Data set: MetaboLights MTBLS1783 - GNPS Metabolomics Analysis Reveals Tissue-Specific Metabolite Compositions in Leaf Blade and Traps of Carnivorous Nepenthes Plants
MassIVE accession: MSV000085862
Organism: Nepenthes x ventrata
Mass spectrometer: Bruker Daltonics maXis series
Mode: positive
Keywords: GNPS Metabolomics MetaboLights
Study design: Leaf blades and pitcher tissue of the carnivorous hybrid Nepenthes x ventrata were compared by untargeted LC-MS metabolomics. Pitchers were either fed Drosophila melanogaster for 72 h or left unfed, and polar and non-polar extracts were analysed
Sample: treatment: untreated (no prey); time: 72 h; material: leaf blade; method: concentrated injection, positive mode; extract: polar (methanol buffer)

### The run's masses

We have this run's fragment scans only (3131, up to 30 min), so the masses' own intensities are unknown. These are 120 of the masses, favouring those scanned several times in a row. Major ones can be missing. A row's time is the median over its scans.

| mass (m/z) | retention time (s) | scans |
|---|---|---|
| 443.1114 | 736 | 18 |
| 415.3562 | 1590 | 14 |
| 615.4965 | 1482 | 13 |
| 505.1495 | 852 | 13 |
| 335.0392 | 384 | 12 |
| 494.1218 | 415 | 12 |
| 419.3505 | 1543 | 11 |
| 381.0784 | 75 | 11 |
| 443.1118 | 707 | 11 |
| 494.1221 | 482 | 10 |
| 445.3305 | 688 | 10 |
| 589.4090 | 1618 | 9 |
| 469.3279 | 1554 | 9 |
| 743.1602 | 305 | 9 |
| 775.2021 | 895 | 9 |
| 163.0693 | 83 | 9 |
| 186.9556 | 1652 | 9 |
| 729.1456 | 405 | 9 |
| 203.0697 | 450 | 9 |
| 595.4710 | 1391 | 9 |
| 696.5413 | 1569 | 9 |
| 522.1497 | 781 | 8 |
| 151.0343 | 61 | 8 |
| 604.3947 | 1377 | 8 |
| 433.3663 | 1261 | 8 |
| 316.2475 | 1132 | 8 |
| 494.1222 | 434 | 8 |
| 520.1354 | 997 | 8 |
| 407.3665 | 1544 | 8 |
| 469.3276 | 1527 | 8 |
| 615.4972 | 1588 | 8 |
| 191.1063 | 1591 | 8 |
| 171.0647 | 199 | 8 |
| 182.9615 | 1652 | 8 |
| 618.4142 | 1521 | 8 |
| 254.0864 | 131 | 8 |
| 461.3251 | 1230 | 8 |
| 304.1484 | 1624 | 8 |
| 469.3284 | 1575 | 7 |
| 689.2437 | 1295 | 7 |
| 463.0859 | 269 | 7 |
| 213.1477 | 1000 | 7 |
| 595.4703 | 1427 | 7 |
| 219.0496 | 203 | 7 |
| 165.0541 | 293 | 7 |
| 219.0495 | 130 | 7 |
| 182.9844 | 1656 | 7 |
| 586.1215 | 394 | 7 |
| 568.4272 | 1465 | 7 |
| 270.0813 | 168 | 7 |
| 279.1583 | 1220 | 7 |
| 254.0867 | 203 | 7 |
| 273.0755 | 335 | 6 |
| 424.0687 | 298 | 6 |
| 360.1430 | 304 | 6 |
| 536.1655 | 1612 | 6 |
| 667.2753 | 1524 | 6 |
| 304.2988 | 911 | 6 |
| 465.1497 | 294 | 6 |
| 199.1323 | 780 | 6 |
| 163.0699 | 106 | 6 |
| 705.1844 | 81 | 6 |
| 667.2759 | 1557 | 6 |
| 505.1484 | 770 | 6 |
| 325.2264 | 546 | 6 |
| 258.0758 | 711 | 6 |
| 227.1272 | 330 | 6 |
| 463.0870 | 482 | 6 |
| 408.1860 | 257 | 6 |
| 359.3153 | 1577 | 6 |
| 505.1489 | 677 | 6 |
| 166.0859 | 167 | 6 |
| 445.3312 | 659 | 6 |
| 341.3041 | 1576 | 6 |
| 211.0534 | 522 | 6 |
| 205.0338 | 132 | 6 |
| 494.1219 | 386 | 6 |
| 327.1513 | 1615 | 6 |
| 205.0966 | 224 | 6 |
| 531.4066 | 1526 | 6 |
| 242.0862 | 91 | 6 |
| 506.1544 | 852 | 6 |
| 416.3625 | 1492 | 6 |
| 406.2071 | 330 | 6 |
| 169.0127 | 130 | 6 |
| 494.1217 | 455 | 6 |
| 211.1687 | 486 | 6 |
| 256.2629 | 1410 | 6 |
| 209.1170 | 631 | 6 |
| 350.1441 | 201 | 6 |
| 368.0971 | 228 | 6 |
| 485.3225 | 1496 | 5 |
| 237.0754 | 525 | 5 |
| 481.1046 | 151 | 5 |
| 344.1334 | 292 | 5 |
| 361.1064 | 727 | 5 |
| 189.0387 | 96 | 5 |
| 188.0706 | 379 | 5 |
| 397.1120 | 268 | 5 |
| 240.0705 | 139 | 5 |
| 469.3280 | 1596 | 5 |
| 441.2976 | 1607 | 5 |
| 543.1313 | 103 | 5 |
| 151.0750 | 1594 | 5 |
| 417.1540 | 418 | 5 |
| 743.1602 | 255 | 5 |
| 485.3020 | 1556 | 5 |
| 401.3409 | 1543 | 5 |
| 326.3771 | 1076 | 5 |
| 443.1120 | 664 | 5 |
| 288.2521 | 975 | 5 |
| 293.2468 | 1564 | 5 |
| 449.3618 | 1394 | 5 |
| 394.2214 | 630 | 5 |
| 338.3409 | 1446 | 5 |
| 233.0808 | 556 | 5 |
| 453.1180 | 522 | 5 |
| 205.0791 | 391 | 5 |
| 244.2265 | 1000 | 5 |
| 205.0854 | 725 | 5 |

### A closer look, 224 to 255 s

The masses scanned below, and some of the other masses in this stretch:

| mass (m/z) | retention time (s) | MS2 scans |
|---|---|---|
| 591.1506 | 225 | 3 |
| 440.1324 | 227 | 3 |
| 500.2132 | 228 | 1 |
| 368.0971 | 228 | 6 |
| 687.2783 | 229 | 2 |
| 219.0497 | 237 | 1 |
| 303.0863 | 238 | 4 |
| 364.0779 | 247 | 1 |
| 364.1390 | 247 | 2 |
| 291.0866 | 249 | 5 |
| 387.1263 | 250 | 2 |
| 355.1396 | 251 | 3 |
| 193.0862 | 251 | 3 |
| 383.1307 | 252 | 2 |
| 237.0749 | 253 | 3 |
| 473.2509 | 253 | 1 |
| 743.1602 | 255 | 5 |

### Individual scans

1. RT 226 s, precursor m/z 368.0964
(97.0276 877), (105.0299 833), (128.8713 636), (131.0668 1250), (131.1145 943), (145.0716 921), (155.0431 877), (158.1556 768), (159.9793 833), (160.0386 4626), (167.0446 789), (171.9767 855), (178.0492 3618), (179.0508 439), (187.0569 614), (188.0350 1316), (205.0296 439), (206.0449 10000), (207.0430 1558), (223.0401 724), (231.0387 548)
Ion C16H18NO9+, likely [M+H]+ of C16H17NO9; structure open. This scan alone may not settle the call. (p = 0.90).
Peaks: 206.0449 = C10H8NO4+; 178.0492 = C9H8NO3+; 160.0386 = C9H6NO2+; 97.0276 = C5H5O2+
Chance of each structure for C16H17NO9 [M+H]+: Xanthurenate-8-O-glucoside, O=C(O)c1cc(O)c2cccc(OC3OC(CO)C(O)C(O)C3O)c2n1 (0.17); O=C(O)c1cc(OC2OC(CO)C(O)C(O)C2O)c2cccc(O)c2n1 (0.03); not listed (0.80)

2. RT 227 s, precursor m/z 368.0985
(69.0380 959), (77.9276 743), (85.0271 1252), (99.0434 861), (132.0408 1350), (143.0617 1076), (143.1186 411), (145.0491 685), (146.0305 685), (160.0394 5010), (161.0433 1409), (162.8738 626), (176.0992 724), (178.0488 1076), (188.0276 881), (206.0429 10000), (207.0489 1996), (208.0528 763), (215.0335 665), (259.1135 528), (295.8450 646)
Ion C16H18NO9+, likely [M+H]+ of C16H17NO9; structure open. (p = 0.93).
Peaks: 215.0335 = C12H7O4+; 206.0429 = C10H8NO4+; 178.0488 = C9H8NO3+; 160.0394 = C9H6NO2+; 145.0491 = C6H9O4+; 99.0434 = C5H7O2+
Chance of each structure for C16H17NO9 [M+H]+: Xanthurenate-8-O-glucoside, O=C(O)c1cc(O)c2cccc(OC3OC(CO)C(O)C(O)C3O)c2n1 (0.15); not listed (0.85)

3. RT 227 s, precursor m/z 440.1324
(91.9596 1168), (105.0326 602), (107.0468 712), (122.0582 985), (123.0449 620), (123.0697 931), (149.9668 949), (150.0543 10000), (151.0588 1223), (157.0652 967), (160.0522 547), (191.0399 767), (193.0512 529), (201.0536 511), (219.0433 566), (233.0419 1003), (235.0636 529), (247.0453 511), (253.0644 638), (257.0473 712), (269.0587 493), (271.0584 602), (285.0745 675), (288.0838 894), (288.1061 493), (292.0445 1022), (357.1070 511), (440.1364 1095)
Candidate ion formulas, none certain: C15H26N3O10S+, score 0.20.

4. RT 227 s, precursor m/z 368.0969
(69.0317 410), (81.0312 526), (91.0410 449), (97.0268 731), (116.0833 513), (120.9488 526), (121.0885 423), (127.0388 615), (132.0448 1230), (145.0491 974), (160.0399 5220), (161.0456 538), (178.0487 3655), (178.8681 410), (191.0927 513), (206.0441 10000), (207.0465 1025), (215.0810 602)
Ion C16H18NO9+, likely [M+H]+ of C16H17NO9; structure open. (p = 0.96).
Peaks: 206.0441 = C10H8NO4+; 178.0487 = C9H8NO3+; 145.0491 = C6H9O4+; 132.0448 = C8H6NO+; 127.0388 = C6H7O3+
Chance of each structure for C16H17NO9 [M+H]+: Xanthurenate-8-O-glucoside, O=C(O)c1cc(O)c2cccc(OC3OC(CO)C(O)C(O)C3O)c2n1 (0.16); not listed (0.84)

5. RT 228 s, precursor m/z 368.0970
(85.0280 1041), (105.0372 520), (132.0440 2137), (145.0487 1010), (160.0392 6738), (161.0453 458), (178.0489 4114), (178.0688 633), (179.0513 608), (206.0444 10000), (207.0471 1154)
Ion C16H18NO9+, likely [M+H]+ of C16H17NO9; structure open. (p = 0.96).
Peaks: 206.0444 = C10H8NO4+; 178.0489 = C9H8NO3+; 160.0392 = C9H6NO2+; 145.0487 = C6H9O4+; 132.0440 = C8H6NO+; 85.0280 = C4H5O2+
Chance of each structure for C16H17NO9 [M+H]+: Xanthurenate-8-O-glucoside, O=C(O)c1cc(O)c2cccc(OC3OC(CO)C(O)C(O)C3O)c2n1 (0.16); not listed (0.84)

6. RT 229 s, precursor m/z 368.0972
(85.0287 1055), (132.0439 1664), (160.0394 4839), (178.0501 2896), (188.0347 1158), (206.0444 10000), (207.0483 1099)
Ion C16H18NO9+, likely [M+H]+ of C16H17NO9; structure open. (p = 0.96).
Peaks: 206.0444 = C10H8NO4+; 178.0501 = C9H8NO3+; 160.0394 = C9H6NO2+; 132.0439 = C8H6NO+; 85.0287 = C4H5O2+
Chance of each structure for C16H17NO9 [M+H]+: Xanthurenate-8-O-glucoside, O=C(O)c1cc(O)c2cccc(OC3OC(CO)C(O)C(O)C3O)c2n1 (0.16); not listed (0.84)

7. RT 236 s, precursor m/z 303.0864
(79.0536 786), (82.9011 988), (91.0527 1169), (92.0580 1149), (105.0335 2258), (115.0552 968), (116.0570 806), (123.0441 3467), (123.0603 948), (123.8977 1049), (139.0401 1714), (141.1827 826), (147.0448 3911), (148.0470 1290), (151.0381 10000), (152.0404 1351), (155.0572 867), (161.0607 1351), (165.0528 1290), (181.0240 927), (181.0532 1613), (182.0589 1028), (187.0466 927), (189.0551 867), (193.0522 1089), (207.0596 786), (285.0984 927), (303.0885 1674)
Ion formula C16H15O6+; adduct and structure open.

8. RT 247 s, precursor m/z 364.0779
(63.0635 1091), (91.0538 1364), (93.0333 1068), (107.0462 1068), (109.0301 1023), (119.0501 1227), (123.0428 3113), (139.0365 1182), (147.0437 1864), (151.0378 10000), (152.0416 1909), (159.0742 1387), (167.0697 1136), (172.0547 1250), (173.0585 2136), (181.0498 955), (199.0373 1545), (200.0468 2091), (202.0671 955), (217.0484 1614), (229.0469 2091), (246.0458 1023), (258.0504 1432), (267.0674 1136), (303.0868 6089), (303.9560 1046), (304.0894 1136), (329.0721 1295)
By mass alone: 93.0333 C6H5O+, 91.0538 C7H7+. Candidate ion formulas, none certain: C12H18N3O8S+, score 0.12.

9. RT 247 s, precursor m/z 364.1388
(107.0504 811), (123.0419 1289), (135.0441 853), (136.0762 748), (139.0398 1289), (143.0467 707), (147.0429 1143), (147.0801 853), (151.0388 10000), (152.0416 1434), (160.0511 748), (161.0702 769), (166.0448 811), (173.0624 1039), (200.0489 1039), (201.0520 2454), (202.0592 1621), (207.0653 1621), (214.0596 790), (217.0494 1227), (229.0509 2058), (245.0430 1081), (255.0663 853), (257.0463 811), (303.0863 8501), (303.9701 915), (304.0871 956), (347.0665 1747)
Ion formula probably C18H22NO7+. (p = 0.82).
Peaks: 303.0863 = C16H15O6+; 245.0430 = C13H9O5+; 217.0494 = C12H9O4+; 207.0653 = C11H11O4+; 151.0388 = C8H7O3+; 147.0801 = C10H11O+; 147.0429 = C9H7O2+; 135.0441 = C8H7O2+

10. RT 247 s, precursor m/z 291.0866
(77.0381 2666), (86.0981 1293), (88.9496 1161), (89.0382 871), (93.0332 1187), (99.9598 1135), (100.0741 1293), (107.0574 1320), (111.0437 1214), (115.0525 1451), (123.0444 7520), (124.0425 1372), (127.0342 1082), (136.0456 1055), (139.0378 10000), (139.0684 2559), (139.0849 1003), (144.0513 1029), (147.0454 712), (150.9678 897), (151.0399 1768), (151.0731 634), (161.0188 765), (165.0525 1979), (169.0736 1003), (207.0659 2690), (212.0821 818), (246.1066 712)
By mass alone: 123.0444 C7H7O2+, 89.0382 C7H5+, 77.0381 C6H5+.

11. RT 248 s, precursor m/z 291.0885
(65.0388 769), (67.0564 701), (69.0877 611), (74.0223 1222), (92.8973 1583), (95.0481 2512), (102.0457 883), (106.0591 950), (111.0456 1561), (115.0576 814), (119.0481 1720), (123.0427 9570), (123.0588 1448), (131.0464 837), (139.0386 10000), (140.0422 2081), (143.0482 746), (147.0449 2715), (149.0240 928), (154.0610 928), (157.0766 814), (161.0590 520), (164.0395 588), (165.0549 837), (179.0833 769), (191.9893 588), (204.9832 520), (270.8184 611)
By mass alone: 139.0386 C7H7O3+, 65.0388 C5H5+.

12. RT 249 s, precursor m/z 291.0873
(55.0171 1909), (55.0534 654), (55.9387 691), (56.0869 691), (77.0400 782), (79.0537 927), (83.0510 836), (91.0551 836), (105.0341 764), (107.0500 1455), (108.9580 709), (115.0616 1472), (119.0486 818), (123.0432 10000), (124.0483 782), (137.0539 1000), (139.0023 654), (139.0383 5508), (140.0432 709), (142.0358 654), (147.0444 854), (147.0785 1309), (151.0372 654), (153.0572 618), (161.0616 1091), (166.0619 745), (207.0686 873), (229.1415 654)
[M+H]+ of C15H14O6; a weak lead is epicatechin, Oc1cc(O)c2c(c1)OC(c1ccc(O)c(O)c1)C(O)C2 or something close to it. This scan alone may not settle the call. (p = 0.51).
Peaks: 147.0444 = C9H7O2+; 139.0383 = C7H7O3+; 123.0432 = C7H7O2+; 119.0486 = C8H7O+; 105.0341 = C7H5O+; 79.0537 = C6H7+; 55.0534 = C4H7+; 55.0171 = C3H3O+
Chance of each structure for C15H14O6 [M+H]+: epicatechin, Oc1cc(O)c2c(c1)OC(c1ccc(O)c(O)c1)C(O)C2 (0.31); not listed (0.69)

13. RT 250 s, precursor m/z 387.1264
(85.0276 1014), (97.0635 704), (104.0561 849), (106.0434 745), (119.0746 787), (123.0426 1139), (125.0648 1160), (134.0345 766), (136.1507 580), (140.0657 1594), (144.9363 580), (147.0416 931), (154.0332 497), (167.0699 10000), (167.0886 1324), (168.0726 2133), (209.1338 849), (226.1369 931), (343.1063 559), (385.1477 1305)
Ion formula C17H23O10+; adduct and structure open. This scan alone may not settle the call. (p = 0.91).
Peaks: 167.0699 = C9H11O3+; 97.0635 = C6H9O+; 85.0276 = C4H5O2+

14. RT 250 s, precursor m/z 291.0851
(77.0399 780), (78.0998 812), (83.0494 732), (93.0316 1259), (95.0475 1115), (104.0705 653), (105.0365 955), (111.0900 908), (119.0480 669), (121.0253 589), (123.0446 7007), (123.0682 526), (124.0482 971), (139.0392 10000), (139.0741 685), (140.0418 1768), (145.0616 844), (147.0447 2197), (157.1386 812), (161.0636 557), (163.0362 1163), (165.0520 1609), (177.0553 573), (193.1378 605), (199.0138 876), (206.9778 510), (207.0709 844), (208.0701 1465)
Likely epicatechin, Oc1cc(O)c2c(c1)OC(c1ccc(O)c(O)c1)C(O)C2 or a close isomer (C15H14O6, [M+H]+). (p = 0.90). Class: Flavonoids.
Peaks: 139.0741 = C8H11O2+; 139.0392 = C7H7O3+; 123.0446 = C7H7O2+; 119.0480 = C8H7O+; 83.0494 = C5H7O+
Chance of each structure for C15H14O6 [M+H]+: epicatechin, Oc1cc(O)c2c(c1)OC(c1ccc(O)c(O)c1)C(O)C2 (0.34); 3`,4,4`,5,7-Pentahydroxyflavan, Oc1cc(O)c2c(c1)OC(c1ccc(O)c(O)c1)CC2O (0.04); 2-(2,3-dihydroxyphenyl)-3,4-dihydro-2H-chromene-3,5,7-triol, Oc1cc(O)c2c(c1)OC(c1cccc(O)c1O)C(O)C2 (0.04); not listed (0.58)

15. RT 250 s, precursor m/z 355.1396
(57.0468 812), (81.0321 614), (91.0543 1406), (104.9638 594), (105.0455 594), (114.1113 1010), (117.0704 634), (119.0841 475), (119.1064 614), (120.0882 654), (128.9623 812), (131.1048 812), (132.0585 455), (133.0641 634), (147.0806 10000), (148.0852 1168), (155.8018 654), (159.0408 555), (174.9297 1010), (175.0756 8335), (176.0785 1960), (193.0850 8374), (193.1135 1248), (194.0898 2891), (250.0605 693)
Precursor loses C6H12O6 to 175.0756. By mass alone: 119.1064 C6H15O2+, 91.0543 C7H7+.

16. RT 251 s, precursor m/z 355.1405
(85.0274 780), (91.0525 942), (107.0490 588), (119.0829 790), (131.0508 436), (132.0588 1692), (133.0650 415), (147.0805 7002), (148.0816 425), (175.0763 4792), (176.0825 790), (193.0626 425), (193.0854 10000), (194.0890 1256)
Precursor loses C6H12O6 to 175.0763. By mass alone: 107.0490 C7H7O+, 85.0274 C4H5O2+.

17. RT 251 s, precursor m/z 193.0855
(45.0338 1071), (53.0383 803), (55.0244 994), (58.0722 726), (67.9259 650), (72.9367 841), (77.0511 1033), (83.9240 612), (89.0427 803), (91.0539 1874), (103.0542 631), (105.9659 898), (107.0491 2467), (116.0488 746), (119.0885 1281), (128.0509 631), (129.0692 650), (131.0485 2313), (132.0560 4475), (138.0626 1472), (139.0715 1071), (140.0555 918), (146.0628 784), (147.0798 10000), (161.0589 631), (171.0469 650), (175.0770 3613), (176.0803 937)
Ion formula C11H13O3+; adduct and structure open. (p = 1.00).
Peaks: 161.0589 = C10H9O2+; 147.0798 = C10H11O+; 132.0560 = C9H8O+•; 131.0485 = C9H7O+; 129.0692 = C10H9+; 107.0491 = C7H7O+; 103.0542 = C8H7+; 91.0539 = C7H7+; 53.0383 = C4H5+; 45.0338 = C2H5O+
Chance of each structure for C11H12O3 [M+H]+: 8-hydroxy-3,7-dimethyl-3,4-dihydroisochromen-1-one, Cc1ccc2c(c1O)C(=O)OC(C)C2 (0.10); 5-Methylmellein, Cc1ccc(O)c2c1CC(C)OC2=O (0.04); 6,7-dihydroxy-3-methyl-3,4-dihydro-2H-naphthalen-1-one, CC1CC(=O)c2cc(O)c(O)cc2C1 (0.04); not listed (0.82)

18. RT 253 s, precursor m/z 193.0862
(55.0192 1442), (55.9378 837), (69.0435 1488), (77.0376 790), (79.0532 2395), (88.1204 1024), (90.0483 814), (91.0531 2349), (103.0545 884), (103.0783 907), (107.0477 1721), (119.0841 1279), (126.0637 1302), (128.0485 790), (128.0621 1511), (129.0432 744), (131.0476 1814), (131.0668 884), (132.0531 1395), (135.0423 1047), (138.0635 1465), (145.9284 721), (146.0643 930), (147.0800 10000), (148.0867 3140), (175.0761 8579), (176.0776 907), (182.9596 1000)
Ion formula C11H13O3+; adduct and structure open. This scan alone may not settle the call.

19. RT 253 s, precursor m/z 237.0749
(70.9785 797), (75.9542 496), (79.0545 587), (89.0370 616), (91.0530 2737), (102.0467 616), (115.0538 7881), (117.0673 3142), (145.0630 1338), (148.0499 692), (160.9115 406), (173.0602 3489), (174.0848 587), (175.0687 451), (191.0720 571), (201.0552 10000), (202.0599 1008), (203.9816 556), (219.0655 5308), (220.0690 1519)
By mass alone: 115.0538 C9H7+, 91.0530 C7H7+, 79.0545 C6H7+.

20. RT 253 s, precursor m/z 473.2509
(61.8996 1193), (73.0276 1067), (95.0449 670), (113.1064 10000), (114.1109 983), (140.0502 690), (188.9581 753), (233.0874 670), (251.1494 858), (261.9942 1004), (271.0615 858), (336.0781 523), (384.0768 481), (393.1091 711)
By mass alone: 113.1064 C6H13N2+, 73.0276 C3H5O2+.

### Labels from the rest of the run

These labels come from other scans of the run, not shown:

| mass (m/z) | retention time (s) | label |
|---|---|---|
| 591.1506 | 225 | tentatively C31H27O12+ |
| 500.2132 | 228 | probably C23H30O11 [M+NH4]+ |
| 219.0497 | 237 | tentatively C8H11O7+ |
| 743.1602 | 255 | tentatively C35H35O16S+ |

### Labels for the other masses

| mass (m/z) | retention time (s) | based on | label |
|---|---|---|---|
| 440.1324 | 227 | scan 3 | not assigned |
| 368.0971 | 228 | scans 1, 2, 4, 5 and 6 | probably C16H17NO9 [M+H]+ |
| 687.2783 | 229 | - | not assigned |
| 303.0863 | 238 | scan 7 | probably C16H15O6+ |
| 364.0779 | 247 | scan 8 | not assigned |
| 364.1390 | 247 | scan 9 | tentatively C18H22NO7+ |
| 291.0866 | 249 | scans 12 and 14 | likely epicatechin or an isomer, C15H14O6 [M+H]+ |
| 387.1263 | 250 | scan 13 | probably C17H23O10+ |
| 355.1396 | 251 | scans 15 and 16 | not assigned |
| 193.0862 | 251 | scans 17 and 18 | C11H13O3+ |
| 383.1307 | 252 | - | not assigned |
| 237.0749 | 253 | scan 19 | not assigned |
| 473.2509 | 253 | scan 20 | not assigned |